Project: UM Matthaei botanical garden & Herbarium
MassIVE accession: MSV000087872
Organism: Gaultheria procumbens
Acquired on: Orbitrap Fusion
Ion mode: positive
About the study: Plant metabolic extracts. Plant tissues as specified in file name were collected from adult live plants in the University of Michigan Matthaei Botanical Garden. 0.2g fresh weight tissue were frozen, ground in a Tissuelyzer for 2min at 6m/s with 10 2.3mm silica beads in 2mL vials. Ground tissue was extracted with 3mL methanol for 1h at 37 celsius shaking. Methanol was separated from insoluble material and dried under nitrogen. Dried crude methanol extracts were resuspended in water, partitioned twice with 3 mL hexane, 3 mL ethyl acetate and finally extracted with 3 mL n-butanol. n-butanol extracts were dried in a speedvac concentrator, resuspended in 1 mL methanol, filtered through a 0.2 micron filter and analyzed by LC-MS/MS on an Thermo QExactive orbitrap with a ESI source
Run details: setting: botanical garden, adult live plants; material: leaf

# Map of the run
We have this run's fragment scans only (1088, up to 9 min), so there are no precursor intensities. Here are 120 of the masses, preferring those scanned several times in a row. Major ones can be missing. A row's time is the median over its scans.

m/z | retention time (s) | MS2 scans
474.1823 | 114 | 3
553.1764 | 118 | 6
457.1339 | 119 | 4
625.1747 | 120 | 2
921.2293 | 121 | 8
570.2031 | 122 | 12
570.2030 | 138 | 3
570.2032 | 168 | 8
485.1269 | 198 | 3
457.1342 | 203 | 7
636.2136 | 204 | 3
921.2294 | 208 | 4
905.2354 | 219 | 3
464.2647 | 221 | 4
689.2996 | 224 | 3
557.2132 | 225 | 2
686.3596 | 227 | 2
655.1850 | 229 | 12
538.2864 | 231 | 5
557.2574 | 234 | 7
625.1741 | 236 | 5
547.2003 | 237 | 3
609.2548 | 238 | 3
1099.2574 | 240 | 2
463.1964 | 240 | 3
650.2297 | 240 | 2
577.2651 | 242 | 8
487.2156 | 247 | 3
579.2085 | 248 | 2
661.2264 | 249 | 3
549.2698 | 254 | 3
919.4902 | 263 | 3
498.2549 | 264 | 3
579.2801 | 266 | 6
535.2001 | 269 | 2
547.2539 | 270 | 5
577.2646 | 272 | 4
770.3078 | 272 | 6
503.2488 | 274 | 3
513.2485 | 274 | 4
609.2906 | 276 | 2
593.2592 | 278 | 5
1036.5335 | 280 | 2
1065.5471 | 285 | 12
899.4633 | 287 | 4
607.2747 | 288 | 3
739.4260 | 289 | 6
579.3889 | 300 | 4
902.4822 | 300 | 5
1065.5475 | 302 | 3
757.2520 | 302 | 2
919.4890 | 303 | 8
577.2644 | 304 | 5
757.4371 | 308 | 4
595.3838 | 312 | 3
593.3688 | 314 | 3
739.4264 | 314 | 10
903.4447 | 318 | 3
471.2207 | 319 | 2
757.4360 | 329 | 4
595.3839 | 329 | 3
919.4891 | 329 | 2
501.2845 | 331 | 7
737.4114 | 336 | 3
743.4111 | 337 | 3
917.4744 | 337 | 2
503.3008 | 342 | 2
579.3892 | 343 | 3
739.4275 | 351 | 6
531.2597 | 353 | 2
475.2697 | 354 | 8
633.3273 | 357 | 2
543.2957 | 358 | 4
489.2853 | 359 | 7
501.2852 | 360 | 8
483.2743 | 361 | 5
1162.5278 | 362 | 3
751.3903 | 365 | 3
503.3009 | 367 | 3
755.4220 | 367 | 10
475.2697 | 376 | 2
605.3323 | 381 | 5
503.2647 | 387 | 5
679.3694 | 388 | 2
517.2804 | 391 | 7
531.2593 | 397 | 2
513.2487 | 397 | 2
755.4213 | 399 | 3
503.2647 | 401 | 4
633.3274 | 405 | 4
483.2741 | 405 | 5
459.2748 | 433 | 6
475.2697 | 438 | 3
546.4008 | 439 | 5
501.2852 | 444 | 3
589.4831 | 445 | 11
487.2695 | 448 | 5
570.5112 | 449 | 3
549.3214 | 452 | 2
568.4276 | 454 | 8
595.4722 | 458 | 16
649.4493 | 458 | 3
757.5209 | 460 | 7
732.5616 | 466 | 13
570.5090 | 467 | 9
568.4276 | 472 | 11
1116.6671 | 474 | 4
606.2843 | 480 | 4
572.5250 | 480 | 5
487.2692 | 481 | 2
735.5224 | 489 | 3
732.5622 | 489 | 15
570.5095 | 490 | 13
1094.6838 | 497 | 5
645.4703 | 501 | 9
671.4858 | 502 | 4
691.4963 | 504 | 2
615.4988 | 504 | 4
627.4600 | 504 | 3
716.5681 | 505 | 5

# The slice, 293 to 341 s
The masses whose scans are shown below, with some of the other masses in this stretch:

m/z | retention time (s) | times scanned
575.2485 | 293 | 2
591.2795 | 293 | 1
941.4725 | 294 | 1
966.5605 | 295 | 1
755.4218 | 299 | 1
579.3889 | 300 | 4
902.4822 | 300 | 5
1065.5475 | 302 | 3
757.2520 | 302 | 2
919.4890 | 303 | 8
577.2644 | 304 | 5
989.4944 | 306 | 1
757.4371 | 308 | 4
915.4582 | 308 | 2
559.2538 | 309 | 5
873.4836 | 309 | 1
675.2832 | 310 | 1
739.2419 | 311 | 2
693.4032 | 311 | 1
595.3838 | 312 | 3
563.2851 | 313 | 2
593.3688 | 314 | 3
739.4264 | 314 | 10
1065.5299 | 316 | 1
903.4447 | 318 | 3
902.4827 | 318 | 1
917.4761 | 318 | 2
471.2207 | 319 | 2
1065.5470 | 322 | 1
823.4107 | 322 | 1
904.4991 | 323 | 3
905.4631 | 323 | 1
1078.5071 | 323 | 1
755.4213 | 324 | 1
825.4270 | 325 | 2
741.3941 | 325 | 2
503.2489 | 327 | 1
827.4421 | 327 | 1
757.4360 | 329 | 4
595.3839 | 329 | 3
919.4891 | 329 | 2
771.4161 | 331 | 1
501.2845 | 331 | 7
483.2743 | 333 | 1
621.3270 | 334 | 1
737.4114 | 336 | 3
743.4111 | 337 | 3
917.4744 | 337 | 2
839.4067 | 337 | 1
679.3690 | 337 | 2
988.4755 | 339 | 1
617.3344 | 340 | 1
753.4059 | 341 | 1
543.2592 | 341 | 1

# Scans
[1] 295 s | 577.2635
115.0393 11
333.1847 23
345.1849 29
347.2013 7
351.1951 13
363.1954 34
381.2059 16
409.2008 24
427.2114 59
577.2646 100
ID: Composition C30H41O11+; not identified further.
Peaks: 577.2646: C30H41O11+ (precursor); 427.2114: C25H31O6+; 409.2008: C25H29O5+; 381.2059: C24H29O4+; 363.1954: C24H27O3+; 351.1951: C23H27O3+; 347.2013: C24H27O2+; 333.1847: C23H25O2+; 115.0393: C5H7O3+

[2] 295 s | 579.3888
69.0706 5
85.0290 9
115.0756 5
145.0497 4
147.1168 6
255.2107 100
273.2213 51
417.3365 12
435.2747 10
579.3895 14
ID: [M+H]+, C33H54O8, CC1CCC2(OC1)OC1CC3C4CCC5CC(OC6OC(CO)C(O)C(O)C6O)CCC5(C)C4CCC3(C)C1C2C, Timosaponin a1 [level 2] Regioisomers cannot be ruled out by MS2. Belongs to Lipids and lipid-like molecules > Steroids and steroid derivatives.
Peaks: 579.3895: C33H55O8+ (precursor); 435.2747: C25H39O6+; 273.2213: C19H29O+; 255.2107: C19H27+; 147.1168: C11H15+; 145.0497: C6H9O4+; 115.0756: C6H11O2+; 85.0290: C4H5O2+; 69.0706: C5H9+

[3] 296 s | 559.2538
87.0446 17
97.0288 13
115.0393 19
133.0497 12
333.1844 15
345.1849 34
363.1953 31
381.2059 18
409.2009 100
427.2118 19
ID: Ion formula probably C30H39O10+.
Peaks: 427.2118: C25H31O6+; 409.2009: C25H29O5+; 381.2059: C24H29O4+; 363.1953: C24H27O3+; 345.1849: C24H25O2+; 333.1844: C23H25O2+; 133.0497: C5H9O4+; 115.0393: C5H7O3+; 97.0288: C5H5O2+; 87.0446: C4H7O2+

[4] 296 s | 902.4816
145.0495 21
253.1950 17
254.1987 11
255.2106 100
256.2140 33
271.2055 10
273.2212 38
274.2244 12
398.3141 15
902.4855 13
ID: Composition C45H73O18+; not identified further. Likely class: Steroids and steroid derivatives. The selected precursor is its M+1 isotope peak.

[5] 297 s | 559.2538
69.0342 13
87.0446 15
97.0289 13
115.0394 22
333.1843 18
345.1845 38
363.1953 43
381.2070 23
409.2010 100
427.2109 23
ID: Ion formula probably C30H39O10+.
Peaks: 427.2109: C25H31O6+; 409.2010: C25H29O5+; 381.2070: C24H29O4+; 363.1953: C24H27O3+; 345.1845: C24H25O2+; 333.1843: C23H25O2+; 115.0394: C5H7O3+; 97.0289: C5H5O2+; 87.0446: C4H7O2+; 69.0342: C4H5O+

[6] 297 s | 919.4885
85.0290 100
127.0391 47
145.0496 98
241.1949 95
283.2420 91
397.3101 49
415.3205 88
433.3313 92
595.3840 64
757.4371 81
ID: Ion C45H75O19+, likely [M+H]+ of C45H74O19; structure open.
Peaks: 757.4371: C39H65O14+; 595.3840: C33H55O9+; 433.3313: C27H45O4+; 415.3205: C27H43O3+; 397.3101: C27H41O2+; 283.2420: C21H31+; 241.1949: C18H25+; 145.0496: C6H9O4+; 127.0391: C6H7O3+; 85.0290: C4H5O2+

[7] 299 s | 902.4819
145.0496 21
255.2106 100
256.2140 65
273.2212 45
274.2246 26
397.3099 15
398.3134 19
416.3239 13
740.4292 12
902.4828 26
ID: Composition C45H73O18+; not identified further. Likely class: Steroids and steroid derivatives. The selected precursor is its M+1 isotope peak.

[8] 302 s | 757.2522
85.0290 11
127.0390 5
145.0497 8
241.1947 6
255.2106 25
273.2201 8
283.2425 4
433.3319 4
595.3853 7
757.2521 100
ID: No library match. Candidate ion formulas, none certain: C32H46NaO19+, score 0.35. Small ions: 85.0290 C4H5O2+.

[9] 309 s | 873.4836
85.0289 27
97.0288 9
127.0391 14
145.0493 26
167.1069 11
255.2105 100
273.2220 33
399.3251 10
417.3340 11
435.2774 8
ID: Tentatively CC1CCC2(OC1)OC1CC3C4CCC5CC(OC6OC(COC7OCC(O)C(O)C7O)C(OC7OC(CO)C(O)C(O)C7O)C(O)C6O)CCC5(C)C4CCC3(C)C1C2C or a related isomer (C44H72O17, [M+H]+).
Peaks: 399.3251: C27H43O2+; 273.2220: C19H29O+; 255.2105: C19H27+; 167.1069: C10H15O2+; 145.0493: C6H9O4+; 127.0391: C6H7O3+; 97.0288: C5H5O2+; 85.0289: C4H5O2+

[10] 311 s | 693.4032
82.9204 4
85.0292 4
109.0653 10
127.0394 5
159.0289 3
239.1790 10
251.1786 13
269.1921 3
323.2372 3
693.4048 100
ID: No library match. Candidate ion formulas, none certain: C34H61O14+, score 0.12. Small ions: 127.0394 C6H7O3+, 109.0653 C7H9O+, 85.0292 C4H5O2+.

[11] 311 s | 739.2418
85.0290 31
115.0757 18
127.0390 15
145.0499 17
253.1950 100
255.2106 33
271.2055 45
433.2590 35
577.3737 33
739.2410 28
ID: Ion formula probably C32H44NaO18+.
Peaks: 739.2410: C32H44NaO18+ (precursor); 433.2590: C25H37O6+; 271.2055: C19H27O+; 255.2106: C19H27+; 253.1950: C19H25+; 145.0499: C6H9O4+; 127.0390: C6H7O3+; 115.0757: C6H11O2+; 85.0290: C4H5O2+

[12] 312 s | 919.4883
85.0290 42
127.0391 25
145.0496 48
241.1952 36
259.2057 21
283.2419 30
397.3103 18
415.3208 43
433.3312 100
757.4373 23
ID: Ion C45H75O19+, likely [M+H]+ of C45H74O19; structure open.
Peaks: 757.4373: C39H65O14+; 433.3312: C27H45O4+; 415.3208: C27H43O3+; 397.3103: C27H41O2+; 283.2419: C21H31+; 259.2057: C18H27O+; 241.1952: C18H25+; 145.0496: C6H9O4+; 127.0391: C6H7O3+; 85.0290: C4H5O2+

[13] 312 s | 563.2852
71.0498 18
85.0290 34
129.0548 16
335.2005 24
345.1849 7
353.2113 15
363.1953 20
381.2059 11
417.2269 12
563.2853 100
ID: Tentatively CC1OC(OC2CCC3(C=O)C4CCC5(C)C(c6ccc(=O)oc6)CCC5(O)C4CCC3(O)C2)C(O)C(O)C1O or a related isomer (C30H42O10, [M+H]+). Likely class: Steroids and steroid derivatives.
Possible structures for C30H42O10 [M+H]+ (probability): CC1OC(OC2CCC3(C=O)C4CCC5(C)C(c6ccc(=O)oc6)CCC5(O)C4CCC3(O)C2)C(O)C(O)C1O: 35%; not listed: 65%
Peaks: 563.2853: C30H43O10+ (precursor); 417.2269: C24H33O6+; 381.2059: C24H29O4+; 353.2113: C23H29O3+; 335.2005: C23H27O2+; 129.0548: C6H9O3+; 85.0290: C4H5O2+; 71.0498: C4H7O+

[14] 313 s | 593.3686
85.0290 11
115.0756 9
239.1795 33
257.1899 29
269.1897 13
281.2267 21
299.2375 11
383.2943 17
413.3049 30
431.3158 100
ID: Ion C33H53O9+, likely [M+H]+ of C33H52O9; structure open.
Peaks: 431.3158: C27H43O4+; 413.3049: C27H41O3+; 383.2943: C26H39O2+; 299.2375: C21H31O+; 281.2267: C21H29+; 269.1897: C19H25O+; 257.1899: C18H25O+; 239.1795: C18H23+; 115.0756: C6H11O2+; 85.0290: C4H5O2+

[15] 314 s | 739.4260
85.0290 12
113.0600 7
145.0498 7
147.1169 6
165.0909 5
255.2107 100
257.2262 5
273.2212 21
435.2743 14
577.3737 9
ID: Composition C39H63O13+; not identified further. Likely class: Steroids and steroid derivatives.
Peaks: 577.3737: C33H53O8+; 435.2743: C25H39O6+; 273.2212: C19H29O+; 257.2262: C19H29+; 255.2107: C19H27+; 165.0909: C10H13O2+; 147.1169: C11H15+; 145.0498: C6H9O4+; 113.0600: C6H9O2+; 85.0290: C4H5O2+

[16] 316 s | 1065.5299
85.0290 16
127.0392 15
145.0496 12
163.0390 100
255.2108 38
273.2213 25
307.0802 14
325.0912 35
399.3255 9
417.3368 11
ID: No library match. No confident formula. Small ions: 127.0392 C6H7O3+, 85.0290 C4H5O2+.

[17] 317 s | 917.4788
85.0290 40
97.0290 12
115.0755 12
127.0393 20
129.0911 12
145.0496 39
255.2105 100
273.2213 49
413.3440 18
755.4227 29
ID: Composition C45H73O19+; not identified further. Likely class: Steroids and steroid derivatives. A better scan would help confirm this.
Peaks: 755.4227: C39H63O14+; 413.3440: C28H45O2+; 273.2213: C19H29O+; 255.2105: C19H27+; 145.0496: C6H9O4+; 129.0911: C7H13O2+; 127.0393: C6H7O3+; 115.0755: C6H11O2+; 97.0290: C5H5O2+; 85.0290: C4H5O2+

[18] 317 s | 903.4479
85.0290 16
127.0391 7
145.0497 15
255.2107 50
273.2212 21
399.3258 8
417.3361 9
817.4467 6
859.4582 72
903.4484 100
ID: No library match. No confident formula. Mass differences fit CO2 to 859.4582. Small ions: 127.0391 C6H7O3+, 85.0290 C4H5O2+.

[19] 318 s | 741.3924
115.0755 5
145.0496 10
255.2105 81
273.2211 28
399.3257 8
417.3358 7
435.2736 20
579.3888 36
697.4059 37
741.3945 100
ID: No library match. No confident formula. Mass differences fit CO2 to 697.4059. Small ions: 115.0755 C6H11O2+.

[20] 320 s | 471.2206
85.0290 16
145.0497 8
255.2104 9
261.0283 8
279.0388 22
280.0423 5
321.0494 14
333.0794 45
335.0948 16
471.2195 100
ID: Ion formula probably C21H36NaO10+.
Possible structures for C21H36O10 [M+Na]+ (probability): Linalyl beta-vicianoside, C=CC(C)(CCC=C(C)C)OC1OC(COC2OCC(O)C(O)C2O)C(O)C(O)C1O: 13%; C=CC(C)(CCC=C(C)C)OC1OC(COC2OC(CO)C(O)C2O)C(O)C(O)C1O: 4%; not listed: 83%
Peaks: 471.2195: C21H36NaO10+ (precursor); 335.0948: C11H20NaO10+; 333.0794: C11H18NaO10+; 255.2104: C19H27+; 145.0497: C6H9O4+; 85.0290: C4H5O2+

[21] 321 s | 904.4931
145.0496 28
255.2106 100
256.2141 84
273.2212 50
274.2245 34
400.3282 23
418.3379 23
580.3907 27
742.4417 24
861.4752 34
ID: Ion formula probably C44H74NO18+. A better scan would help confirm this.
Peaks: 861.4752: C42H71NO17+•; 742.4417: C38H64NO13+; 273.2212: C19H29O+; 255.2106: C19H27+; 145.0496: C6H9O4+

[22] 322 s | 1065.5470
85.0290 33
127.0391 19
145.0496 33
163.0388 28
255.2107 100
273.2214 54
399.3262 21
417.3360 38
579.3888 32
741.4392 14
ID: Composition C51H85O23+; not identified further. Likely class: Steroids and steroid derivatives.
Peaks: 741.4392: C39H65O13+; 417.3360: C27H45O3+; 399.3262: C27H43O2+; 273.2214: C19H29O+; 255.2107: C19H27+; 163.0388: C9H7O3+; 145.0496: C6H9O4+; 127.0391: C6H7O3+; 85.0290: C4H5O2+

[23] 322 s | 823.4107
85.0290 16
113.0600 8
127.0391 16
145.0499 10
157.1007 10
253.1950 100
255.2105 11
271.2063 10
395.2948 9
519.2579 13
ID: Ion C42H63O16+, likely [M+H]+ of C42H62O16; structure open.
Peaks: 519.2579: C28H39O9+; 395.2948: C27H39O2+; 271.2063: C19H27O+; 255.2105: C19H27+; 253.1950: C19H25+; 157.1007: C12H13+; 145.0499: C6H9O4+; 127.0391: C6H7O3+; 113.0600: C6H9O2+; 85.0290: C4H5O2+

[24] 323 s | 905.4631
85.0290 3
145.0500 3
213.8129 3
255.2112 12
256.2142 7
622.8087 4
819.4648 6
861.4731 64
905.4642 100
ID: Ion formula probably C44H71O19+. The selected precursor is its M+2 isotope peak.

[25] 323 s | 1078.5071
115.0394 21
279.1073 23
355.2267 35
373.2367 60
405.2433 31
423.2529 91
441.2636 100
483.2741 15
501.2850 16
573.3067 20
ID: Ion formula probably C50H80NO24+.
Peaks: 501.2850: C29H41O7+; 483.2741: C29H39O6+; 441.2636: C27H37O5+; 423.2529: C27H35O4+; 405.2433: C27H33O3+; 373.2367: C23H33O4+; 355.2267: C23H31O3+; 279.1073: C11H19O8+; 115.0394: C5H7O3+

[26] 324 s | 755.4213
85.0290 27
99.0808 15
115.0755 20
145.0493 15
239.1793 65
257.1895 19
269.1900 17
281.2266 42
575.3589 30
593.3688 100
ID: Ion C39H63O14+, likely [M+H]+ of C39H62O14; structure open.
Peaks: 593.3688: C33H53O9+; 575.3589: C33H51O8+; 281.2266: C21H29+; 269.1900: C19H25O+; 257.1895: C18H25O+; 239.1793: C18H23+; 145.0493: C6H9O4+; 115.0755: C6H11O2+; 99.0808: C6H11O+; 85.0290: C4H5O2+

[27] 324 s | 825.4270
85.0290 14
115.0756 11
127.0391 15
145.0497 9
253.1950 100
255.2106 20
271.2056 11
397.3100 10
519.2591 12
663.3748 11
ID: Ion formula probably C40H66NaO16+. Another ion of the same compound would help confirm this.
Peaks: 271.2056: C19H27O+; 255.2106: C19H27+; 253.1950: C19H25+; 145.0497: C6H9O4+; 127.0391: C6H7O3+; 115.0756: C6H11O2+; 85.0290: C4H5O2+

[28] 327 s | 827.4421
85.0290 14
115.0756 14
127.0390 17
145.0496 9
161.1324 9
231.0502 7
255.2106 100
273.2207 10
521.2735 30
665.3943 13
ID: Ion C42H67O16+, likely [M+H]+ of C42H66O16; structure open.
Peaks: 521.2735: C28H41O9+; 273.2207: C19H29O+; 255.2106: C19H27+; 231.0502: C9H11O7+; 161.1324: C12H17+; 145.0496: C6H9O4+; 127.0390: C6H7O3+; 115.0756: C6H11O2+; 85.0290: C4H5O2+

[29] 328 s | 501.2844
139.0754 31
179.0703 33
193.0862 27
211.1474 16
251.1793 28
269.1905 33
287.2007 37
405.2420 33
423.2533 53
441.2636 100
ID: Composition C29H41O7+; not identified further.
Peaks: 441.2636: C27H37O5+ loss of C2H4O2; 423.2533: C27H35O4+ loss of C2H6O3; 405.2420: C27H33O3+; 287.2007: C19H27O2+; 269.1905: C19H25O+; 251.1793: C19H23+; 211.1474: C16H19+; 193.0862: C11H13O3+; 179.0703: C10H11O3+; 139.0754: C8H11O2+

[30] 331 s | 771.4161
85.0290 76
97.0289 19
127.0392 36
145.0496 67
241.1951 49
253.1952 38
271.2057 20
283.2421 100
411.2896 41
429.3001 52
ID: Ion C39H63O15+, likely [M+H]+ of C39H62O15; structure open. Likely class: Steroids and steroid derivatives.
Peaks: 429.3001: C27H41O4+; 411.2896: C27H39O3+; 283.2421: C21H31+; 271.2057: C19H27O+; 253.1952: C19H25+; 241.1951: C18H25+; 145.0496: C6H9O4+; 127.0392: C6H7O3+; 97.0289: C5H5O2+; 85.0290: C4H5O2+

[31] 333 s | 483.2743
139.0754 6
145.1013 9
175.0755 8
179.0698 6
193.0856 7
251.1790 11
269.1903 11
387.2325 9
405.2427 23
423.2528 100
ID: Composition C29H39O6+; not identified further.
Peaks: 423.2528: C27H35O4+ loss of C2H4O2; 405.2427: C27H33O3+ loss of C2H6O3; 387.2325: C27H31O2+; 269.1903: C19H25O+; 251.1790: C19H23+; 193.0856: C11H13O3+; 179.0698: C10H11O3+; 175.0755: C11H11O2+; 145.1013: C11H13+; 139.0754: C8H11O2+

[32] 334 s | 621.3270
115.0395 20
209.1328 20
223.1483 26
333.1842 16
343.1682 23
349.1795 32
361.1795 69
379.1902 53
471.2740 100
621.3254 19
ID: Ion formula probably C33H49O11+.
Peaks: 621.3254: C33H49O11+ (precursor); 471.2740: C28H39O6+; 333.1842: C23H25O2+; 223.1483: C17H19+; 209.1328: C16H17+; 115.0395: C5H7O3+

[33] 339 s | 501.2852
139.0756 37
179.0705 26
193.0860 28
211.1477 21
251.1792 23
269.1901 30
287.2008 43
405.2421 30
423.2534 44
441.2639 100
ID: Composition C29H41O7+; not identified further.
Peaks: 441.2639: C27H37O5+ loss of C2H4O2; 423.2534: C27H35O4+ loss of C2H6O3; 405.2421: C27H33O3+; 287.2008: C19H27O2+; 269.1901: C19H25O+; 251.1792: C19H23+; 211.1477: C16H19+; 193.0860: C11H13O3+; 179.0705: C10H11O3+; 139.0756: C8H11O2+

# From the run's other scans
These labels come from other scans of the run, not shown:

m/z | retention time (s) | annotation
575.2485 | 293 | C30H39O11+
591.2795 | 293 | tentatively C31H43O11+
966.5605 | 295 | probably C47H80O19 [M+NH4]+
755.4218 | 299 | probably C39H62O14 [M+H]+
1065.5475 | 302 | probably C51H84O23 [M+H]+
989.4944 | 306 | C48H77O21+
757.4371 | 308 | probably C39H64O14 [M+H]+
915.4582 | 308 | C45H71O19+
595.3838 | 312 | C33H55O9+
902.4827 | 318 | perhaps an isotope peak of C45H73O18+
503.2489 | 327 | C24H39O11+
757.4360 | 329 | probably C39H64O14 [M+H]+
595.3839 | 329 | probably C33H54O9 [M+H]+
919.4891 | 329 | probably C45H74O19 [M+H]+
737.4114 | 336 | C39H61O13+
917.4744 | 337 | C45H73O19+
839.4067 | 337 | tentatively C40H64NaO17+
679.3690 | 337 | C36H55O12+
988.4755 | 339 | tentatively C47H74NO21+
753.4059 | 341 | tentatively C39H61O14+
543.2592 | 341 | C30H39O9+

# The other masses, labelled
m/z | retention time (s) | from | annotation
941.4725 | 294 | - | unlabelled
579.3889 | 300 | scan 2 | putatively Timosaponin a1 or an isomer, C33H54O8 [M+H]+
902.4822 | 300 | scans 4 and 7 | perhaps an isotope peak of C45H73O18+
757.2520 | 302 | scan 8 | unlabelled
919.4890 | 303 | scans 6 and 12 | probably C45H74O19 [M+H]+
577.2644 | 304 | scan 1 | C30H41O11+
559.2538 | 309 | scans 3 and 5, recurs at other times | tentatively C30H39O10+ (perhaps background, or a peak's tail)
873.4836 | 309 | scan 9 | tentatively CC1CCC2(OC1)OC1CC3C4CCC5CC(OC6OC(COC7OCC(O)C(O)C7O)C(OC7OC(CO)C(O)C(O)C7O)C(O)C6O)CCC5(C)C4CCC3(C)C1C2C or an isomer, C44H72O17 [M+H]+
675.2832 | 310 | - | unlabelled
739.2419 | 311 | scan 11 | tentatively C32H44NaO18+
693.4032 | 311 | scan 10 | unlabelled
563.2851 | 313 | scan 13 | tentatively CC1OC(OC2CCC3(C=O)C4CCC5(C)C(c6ccc(=O)oc6)CCC5(O)C4CCC3(O)C2)C(O)C(O)C1O or an isomer, C30H42O10 [M+H]+
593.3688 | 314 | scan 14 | probably C33H52O9 [M+H]+
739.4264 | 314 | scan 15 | C39H63O13+
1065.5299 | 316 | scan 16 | unlabelled
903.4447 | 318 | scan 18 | unlabelled
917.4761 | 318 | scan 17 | probably C45H73O19+
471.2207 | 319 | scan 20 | tentatively C21H36NaO10+
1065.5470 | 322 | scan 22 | C51H85O23+
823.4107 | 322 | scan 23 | probably C42H62O16 [M+H]+
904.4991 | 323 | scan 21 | tentatively C44H74NO18+
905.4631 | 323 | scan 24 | perhaps an isotope peak of C44H71O19+
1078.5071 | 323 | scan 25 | tentatively C50H80NO24+
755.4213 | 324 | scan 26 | probably C39H62O14 [M+H]+
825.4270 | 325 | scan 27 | tentatively C40H66NaO16+
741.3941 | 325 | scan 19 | unlabelled
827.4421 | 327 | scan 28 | probably C42H66O16 [M+H]+
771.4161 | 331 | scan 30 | probably C39H62O15 [M+H]+
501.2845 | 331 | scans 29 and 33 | C29H41O7+
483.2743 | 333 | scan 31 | C29H39O6+
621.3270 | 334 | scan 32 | tentatively C33H49O11+
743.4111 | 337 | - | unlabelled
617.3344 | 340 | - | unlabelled